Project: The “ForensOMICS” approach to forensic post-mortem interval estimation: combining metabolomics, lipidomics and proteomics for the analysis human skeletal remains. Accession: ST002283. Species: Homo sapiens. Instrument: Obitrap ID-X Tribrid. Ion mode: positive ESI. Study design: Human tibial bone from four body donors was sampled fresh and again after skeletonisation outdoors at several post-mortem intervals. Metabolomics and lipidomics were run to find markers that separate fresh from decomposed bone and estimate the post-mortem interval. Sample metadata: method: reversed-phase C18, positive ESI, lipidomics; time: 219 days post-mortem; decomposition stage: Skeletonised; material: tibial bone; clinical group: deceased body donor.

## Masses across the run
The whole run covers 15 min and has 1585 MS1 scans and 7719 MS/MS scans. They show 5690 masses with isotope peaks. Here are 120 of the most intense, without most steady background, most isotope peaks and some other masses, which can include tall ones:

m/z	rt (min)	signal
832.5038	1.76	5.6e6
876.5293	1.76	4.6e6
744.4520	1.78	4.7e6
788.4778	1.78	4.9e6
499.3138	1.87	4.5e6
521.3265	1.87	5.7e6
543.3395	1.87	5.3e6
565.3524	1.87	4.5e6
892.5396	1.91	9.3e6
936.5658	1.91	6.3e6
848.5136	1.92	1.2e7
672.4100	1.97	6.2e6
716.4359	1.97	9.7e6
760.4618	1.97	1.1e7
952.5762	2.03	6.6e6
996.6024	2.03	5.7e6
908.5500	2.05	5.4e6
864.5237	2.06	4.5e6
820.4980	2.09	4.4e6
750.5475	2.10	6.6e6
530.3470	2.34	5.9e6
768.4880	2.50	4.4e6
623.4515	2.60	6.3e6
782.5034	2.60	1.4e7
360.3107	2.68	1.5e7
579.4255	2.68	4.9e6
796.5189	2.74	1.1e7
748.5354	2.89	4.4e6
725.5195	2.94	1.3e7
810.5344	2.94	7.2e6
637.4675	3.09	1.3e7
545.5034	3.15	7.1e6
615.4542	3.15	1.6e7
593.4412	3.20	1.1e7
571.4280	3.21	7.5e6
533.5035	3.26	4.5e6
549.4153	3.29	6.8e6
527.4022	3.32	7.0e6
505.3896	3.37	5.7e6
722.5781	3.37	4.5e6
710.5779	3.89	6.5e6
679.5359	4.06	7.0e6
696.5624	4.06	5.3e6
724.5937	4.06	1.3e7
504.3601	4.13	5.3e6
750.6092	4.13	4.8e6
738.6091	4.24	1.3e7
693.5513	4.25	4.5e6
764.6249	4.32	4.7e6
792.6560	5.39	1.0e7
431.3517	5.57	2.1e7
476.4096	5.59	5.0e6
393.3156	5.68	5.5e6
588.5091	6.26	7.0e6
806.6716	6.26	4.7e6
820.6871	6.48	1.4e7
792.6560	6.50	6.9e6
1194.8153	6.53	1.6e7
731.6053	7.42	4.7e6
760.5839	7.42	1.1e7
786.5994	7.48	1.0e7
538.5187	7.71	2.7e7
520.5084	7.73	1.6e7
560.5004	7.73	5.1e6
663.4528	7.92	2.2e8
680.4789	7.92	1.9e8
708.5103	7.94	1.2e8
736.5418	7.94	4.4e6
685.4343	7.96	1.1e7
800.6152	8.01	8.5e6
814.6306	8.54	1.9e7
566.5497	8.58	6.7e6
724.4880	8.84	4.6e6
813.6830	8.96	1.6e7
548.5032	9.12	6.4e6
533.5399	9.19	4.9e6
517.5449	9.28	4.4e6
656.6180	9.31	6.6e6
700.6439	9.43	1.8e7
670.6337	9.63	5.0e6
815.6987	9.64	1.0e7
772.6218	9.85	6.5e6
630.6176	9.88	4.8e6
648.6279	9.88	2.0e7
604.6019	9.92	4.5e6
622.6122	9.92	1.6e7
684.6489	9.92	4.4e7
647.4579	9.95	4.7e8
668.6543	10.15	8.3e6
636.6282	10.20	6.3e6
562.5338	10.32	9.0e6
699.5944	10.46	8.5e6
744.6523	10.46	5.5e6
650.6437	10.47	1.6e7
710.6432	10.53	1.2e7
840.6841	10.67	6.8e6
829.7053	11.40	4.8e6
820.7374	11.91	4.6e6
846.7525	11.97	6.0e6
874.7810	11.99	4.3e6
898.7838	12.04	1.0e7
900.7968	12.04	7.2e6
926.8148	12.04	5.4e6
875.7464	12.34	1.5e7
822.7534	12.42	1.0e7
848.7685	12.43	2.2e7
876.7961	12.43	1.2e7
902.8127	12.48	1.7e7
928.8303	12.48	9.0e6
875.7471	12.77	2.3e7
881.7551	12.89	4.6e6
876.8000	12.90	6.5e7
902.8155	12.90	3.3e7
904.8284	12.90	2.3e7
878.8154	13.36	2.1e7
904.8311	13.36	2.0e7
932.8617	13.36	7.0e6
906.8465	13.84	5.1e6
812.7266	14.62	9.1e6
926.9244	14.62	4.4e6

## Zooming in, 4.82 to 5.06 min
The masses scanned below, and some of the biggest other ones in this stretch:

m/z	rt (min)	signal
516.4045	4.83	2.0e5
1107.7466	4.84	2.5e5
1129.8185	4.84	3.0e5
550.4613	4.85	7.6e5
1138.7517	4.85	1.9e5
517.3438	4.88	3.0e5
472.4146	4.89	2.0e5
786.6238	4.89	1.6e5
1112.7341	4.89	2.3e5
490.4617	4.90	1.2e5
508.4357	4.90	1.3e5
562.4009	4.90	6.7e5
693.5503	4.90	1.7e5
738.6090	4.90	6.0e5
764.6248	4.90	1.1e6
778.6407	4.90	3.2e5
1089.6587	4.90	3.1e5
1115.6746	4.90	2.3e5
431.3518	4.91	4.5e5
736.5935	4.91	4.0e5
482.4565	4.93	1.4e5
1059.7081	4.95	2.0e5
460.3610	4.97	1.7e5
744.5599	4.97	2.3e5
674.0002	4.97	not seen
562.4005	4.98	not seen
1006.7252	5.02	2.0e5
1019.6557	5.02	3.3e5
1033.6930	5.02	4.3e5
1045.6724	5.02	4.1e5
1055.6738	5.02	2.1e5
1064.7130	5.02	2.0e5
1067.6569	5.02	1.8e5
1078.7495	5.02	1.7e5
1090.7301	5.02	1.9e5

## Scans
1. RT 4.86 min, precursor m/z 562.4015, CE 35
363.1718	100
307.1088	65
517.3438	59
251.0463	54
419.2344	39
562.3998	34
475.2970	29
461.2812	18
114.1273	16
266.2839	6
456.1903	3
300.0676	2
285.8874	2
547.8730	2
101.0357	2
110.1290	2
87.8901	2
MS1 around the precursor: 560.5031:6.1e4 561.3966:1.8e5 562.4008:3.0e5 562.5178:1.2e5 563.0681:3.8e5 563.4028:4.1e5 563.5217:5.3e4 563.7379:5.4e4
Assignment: Losses from the precursor: C2H7N to 517.3438. Small ions: 114.1273 C7H16N+.

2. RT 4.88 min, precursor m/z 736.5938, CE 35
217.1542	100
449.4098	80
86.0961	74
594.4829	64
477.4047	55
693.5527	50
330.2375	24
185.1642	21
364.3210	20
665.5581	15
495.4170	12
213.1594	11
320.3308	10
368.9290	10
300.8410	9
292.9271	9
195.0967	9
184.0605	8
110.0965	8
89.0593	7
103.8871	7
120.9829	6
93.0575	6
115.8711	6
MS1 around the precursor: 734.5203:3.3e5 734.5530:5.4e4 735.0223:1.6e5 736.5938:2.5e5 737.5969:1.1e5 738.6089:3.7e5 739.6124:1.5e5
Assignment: Best ion formula, uncertain: C39H83N3O7P+. This ion alone may not settle the call.
Annotated peaks: 86.0961 = C5H12N+ | 110.0965 = C7H12N+ | 184.0605 = C8H10NO4+ | 185.1642 = C10H21N2O+ | 213.1594 = C11H21N2O2+ | 217.1542 = C10H21N2O3+ | 320.3308 = C22H42N+ | 330.2375 = C16H32N3O4+ | 364.3210 = C23H42NO2+ | 449.4098 = C26H58O3P+ | 477.4047 = C27H58O4P+ | 495.4170 = C27H60O5P+ | 594.4829 = C32H69NO6P+ | 665.5581 = C36H78N2O6P+ (C3H5NO lost) | 693.5527 = C37H78N2O7P+ (C2H5N lost)

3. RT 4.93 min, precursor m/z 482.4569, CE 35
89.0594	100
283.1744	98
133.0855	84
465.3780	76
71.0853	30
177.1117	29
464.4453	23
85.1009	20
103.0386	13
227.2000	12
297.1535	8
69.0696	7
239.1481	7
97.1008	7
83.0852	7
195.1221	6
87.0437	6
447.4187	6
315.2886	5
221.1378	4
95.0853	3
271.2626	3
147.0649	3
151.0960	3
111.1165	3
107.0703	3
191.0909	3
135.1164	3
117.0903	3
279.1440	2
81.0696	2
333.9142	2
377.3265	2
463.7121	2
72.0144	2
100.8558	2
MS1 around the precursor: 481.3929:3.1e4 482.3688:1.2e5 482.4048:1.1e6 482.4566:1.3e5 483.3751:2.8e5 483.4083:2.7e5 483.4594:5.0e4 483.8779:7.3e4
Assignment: Small ions: 103.0386 C4H7O3+, 97.1008 C7H13+, 89.0594 C4H9O2+, 87.0437 C4H7O2+, 85.1009 C6H13+, 83.0852 C6H11+, 71.0853 C5H11+, 69.0696 C5H9+. The spectrum may be mixed.

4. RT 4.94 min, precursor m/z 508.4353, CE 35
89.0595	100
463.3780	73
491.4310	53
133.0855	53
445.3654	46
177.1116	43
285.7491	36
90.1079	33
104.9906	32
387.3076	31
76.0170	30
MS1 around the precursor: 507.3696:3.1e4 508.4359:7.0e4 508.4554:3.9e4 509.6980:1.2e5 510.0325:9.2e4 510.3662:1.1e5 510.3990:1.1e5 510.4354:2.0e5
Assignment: Best ion formula, uncertain: C31H58NO4+. This scan alone may not settle the call.
Annotated peaks: 445.3654 = C29H49O3+ | 463.3780 = C29H51O4+ (C2H7N lost) | 491.4310 = C31H57NO3+•

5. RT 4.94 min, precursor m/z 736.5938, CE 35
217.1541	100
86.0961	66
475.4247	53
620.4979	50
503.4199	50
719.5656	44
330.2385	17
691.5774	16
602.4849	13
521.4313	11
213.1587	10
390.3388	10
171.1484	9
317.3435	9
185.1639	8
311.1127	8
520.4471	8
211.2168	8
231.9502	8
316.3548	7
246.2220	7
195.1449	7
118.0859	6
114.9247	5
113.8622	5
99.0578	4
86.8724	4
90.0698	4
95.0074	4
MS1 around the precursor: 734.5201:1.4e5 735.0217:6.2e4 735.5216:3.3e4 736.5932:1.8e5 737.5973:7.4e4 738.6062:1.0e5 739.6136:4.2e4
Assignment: Level 4: C44H79N3O4 | [M+Na]+.
Annotated peaks: 86.0961 = C5H12N+ | 118.0859 = C5H12NO2+ | 171.1484 = C9H19N2O+ | 185.1639 = C10H21N2O+ | 211.2168 = C13H27N2+ | 213.1587 = C11H21N2O2+ | 217.1541 = C10H21N2O3+ | 602.4849 = C34H65N3NaO4+ | 620.4979 = C39H67NNaO3+ | 719.5656 = C44H76N2NaO4+ (NH3 lost)

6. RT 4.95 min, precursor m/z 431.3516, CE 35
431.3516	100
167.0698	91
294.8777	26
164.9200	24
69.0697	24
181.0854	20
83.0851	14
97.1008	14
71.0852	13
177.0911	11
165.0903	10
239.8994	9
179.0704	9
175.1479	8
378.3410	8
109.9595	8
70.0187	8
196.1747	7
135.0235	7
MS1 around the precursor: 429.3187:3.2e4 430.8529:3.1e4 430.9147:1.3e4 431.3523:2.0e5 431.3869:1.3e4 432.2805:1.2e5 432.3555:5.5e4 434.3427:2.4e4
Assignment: Ion formula C28H47O3+; adduct and structure open. This scan alone may not settle the call.
Possible structures for C28H46O3 [M+H]+ (probability): 0.11 CC(=CCC1=C(O)C(C)=C(C)C(=O)C1=O)CCCC(C)CCCC(C)CCCC(C)C | 0.05 CC1=C(C)C2=C(CCC(C)(CCCC(C)CCCC(C)CCCC(C)C)O2)C(=O)C1=O | 0.03 COC1=C(CC=C(C)CCCC(C)CCCC(C)CCCC(C)C)C(=O)C(C)=CC1=O | 0.03 Cc1c(O)cc2c(c1C=O)OC(C)(CCCC(C)CCCC(C)CCCC(C)C)CC2 | 0.03 COC1=CC(=O)C(C)=C(CC=C(C)CCCC(C)CCCC(C)CCCC(C)C)C1=O (in silico) | 0.75 other
Annotated peaks: 69.0697 = C5H9+ | 71.0852 = C5H11+ | 83.0851 = C6H11+ | 97.1008 = C7H13+ | 165.0903 = C10H13O2+ | 167.0698 = C9H11O3+ | 175.1479 = C13H19+ | 177.0911 = C11H13O2+ | 179.0704 = C10H11O3+ | 181.0854 = C10H13O3+ | 431.3516 = precursor

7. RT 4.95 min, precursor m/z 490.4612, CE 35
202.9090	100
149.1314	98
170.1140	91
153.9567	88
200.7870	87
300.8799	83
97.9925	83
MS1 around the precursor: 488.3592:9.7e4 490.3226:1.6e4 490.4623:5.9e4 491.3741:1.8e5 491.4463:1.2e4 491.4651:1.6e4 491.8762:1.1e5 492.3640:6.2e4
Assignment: Best ion formula, uncertain: C32H60NO2+. This scan alone may not settle the call. Much of the strong signal is not assigned to this ion.

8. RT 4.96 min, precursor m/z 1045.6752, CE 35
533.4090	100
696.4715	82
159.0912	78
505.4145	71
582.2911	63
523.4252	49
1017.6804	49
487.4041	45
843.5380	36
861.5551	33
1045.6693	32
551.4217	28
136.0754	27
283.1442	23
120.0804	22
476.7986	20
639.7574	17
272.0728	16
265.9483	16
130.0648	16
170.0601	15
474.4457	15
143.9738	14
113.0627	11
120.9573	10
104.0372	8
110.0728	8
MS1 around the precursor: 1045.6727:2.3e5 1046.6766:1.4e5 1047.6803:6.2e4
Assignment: Losses from the precursor: CO to 1017.6804. Small ions: 159.0912 C10H11N2+, 136.0754 C8H10NO+, 130.0648 C9H8N+, 120.0804 C8H10N+.

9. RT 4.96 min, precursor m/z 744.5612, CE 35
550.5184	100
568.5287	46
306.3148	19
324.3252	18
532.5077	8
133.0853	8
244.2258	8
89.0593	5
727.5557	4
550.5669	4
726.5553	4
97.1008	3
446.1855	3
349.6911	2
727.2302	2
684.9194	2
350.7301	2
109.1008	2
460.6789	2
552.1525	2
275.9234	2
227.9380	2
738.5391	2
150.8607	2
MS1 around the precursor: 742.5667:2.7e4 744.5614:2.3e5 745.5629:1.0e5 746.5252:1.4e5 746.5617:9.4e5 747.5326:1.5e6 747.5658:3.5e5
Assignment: Ion C41H78NO10+, likely [M+H]+ of C41H77NO10; structure open. Likely class: Sphingolipids.
Possible structures for C41H77NO10 [M+H]+ (probability): 0.50 CCCCCCCCCCCCC(O)C(=O)NC(COC1OC(C(=O)O)C(O)C(O)C1O)C(O)CCCCCCCCCC1CC1CCCCCC | 0.50 other
Annotated peaks: 244.2258 = C14H30NO2+ | 306.3148 = C21H40N+ | 324.3252 = C21H42NO+ | 532.5077 = C35H66NO2+ | 550.5184 = C35H68NO3+ | 568.5287 = C35H70NO4+

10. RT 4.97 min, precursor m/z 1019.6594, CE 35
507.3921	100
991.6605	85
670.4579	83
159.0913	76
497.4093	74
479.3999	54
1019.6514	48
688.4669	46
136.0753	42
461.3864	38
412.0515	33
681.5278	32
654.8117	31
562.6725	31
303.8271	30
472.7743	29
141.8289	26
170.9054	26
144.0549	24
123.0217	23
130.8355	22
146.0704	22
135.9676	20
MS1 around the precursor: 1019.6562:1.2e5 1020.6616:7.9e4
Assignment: Small ions: 159.0913 C10H11N2+, 146.0704 C8H8N3+, 144.0549 C8H6N3+, 136.0753 C8H10NO+.

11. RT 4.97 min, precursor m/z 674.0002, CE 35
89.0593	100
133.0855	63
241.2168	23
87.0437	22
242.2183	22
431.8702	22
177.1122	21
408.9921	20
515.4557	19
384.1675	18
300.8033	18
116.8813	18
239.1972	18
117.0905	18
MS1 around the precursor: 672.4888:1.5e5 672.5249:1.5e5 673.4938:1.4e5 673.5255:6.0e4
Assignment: Small ions: 117.0905 C6H13O2+, 89.0593 C4H9O2+, 87.0437 C4H7O2+.

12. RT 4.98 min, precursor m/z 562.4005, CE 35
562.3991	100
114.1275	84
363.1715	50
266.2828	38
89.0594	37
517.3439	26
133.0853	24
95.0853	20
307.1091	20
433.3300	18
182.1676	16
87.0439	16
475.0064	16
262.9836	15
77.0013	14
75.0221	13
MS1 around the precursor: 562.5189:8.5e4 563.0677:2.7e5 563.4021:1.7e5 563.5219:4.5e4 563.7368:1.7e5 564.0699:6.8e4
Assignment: Small ions: 114.1275 C7H16N+, 95.0853 C7H11+, 89.0594 C4H9O2+, 87.0439 C4H7O2+.

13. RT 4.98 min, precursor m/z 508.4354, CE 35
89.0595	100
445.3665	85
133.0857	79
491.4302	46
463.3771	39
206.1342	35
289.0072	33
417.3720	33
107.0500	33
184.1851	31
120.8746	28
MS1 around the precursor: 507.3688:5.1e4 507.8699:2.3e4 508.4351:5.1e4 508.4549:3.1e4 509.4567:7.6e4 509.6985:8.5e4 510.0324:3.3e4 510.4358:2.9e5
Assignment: Best ion formula, uncertain: C31H58NO4+. This scan alone may not settle the call. The spectrum may be mixed.
Annotated peaks: 417.3720 = C28H49O2+ (C3H9NO2 lost) | 445.3665 = C29H49O3+ | 463.3771 = C29H51O4+ (C2H7N lost) | 491.4302 = C31H57NO3+•

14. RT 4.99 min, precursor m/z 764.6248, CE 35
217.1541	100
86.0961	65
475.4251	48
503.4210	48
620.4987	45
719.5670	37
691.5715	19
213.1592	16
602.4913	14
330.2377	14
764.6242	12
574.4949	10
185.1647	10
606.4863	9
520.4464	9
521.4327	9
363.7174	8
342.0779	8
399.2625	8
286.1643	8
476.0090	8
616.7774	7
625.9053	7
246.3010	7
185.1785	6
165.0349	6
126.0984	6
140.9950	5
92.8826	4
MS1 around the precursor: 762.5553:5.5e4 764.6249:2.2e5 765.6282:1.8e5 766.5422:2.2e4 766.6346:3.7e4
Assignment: Losses from the precursor: C2H7N to 719.5670. Small ions: 86.0961 C5H12N+.

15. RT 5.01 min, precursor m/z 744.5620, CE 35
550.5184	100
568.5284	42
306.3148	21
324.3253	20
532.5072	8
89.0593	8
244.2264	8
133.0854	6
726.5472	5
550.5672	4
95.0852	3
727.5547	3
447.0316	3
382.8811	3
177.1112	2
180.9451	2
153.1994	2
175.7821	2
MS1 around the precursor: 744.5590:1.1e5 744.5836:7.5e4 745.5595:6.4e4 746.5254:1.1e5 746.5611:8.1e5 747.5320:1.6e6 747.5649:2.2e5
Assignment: Ion C41H78NO10+, likely [M+H]+ of C41H77NO10; structure open. Likely class: Sphingolipids.
Possible structures for C41H77NO10 [M+H]+ (probability): 0.50 CCCCCCCCCCCCC(O)C(=O)NC(COC1OC(C(=O)O)C(O)C(O)C1O)C(O)CCCCCCCCCC1CC1CCCCCC | 0.50 other
Annotated peaks: 244.2264 = C14H30NO2+ | 306.3148 = C21H40N+ | 324.3253 = C21H42NO+ | 532.5072 = C35H66NO2+ | 550.5184 = C35H68NO3+ | 568.5284 = C35H70NO4+ | 726.5472 = C41H76NO9+ (H2O lost)

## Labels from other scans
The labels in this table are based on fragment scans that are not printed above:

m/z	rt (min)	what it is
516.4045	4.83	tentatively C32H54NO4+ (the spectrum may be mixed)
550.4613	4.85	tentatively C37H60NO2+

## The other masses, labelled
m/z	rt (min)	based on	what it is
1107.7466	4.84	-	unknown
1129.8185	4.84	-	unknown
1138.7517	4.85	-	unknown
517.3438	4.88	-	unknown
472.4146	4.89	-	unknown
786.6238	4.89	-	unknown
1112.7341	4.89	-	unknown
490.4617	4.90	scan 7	tentatively C32H60NO2+ (the spectrum may be mixed)
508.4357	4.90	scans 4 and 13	tentatively C31H58NO4+
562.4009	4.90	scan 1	unknown
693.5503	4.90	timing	probably an in-source fragment of the molecule that gives 736.5935 (C44H79N3O4)
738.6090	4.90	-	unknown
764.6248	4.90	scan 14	unknown
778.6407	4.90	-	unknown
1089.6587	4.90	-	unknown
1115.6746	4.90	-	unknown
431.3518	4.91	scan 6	probably C28H47O3+
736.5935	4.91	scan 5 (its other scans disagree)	probably C44H79N3O4 [M+Na]+
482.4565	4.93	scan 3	unknown
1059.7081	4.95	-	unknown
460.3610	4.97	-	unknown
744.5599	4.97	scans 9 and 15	probably C41H77NO10 [M+H]+
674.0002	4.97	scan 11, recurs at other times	unknown (perhaps background, or a peak's tail)
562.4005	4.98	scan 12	unknown
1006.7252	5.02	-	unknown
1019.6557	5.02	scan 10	unknown
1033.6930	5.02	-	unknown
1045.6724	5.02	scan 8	unknown
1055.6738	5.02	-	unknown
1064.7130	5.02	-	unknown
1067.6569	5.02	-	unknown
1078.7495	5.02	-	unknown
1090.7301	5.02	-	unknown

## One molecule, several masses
- At 4.91 min, 2 masses probably come from one molecule, C44H79N3O4: 736.5935 [M+Na]+ and 693.5503 fragment.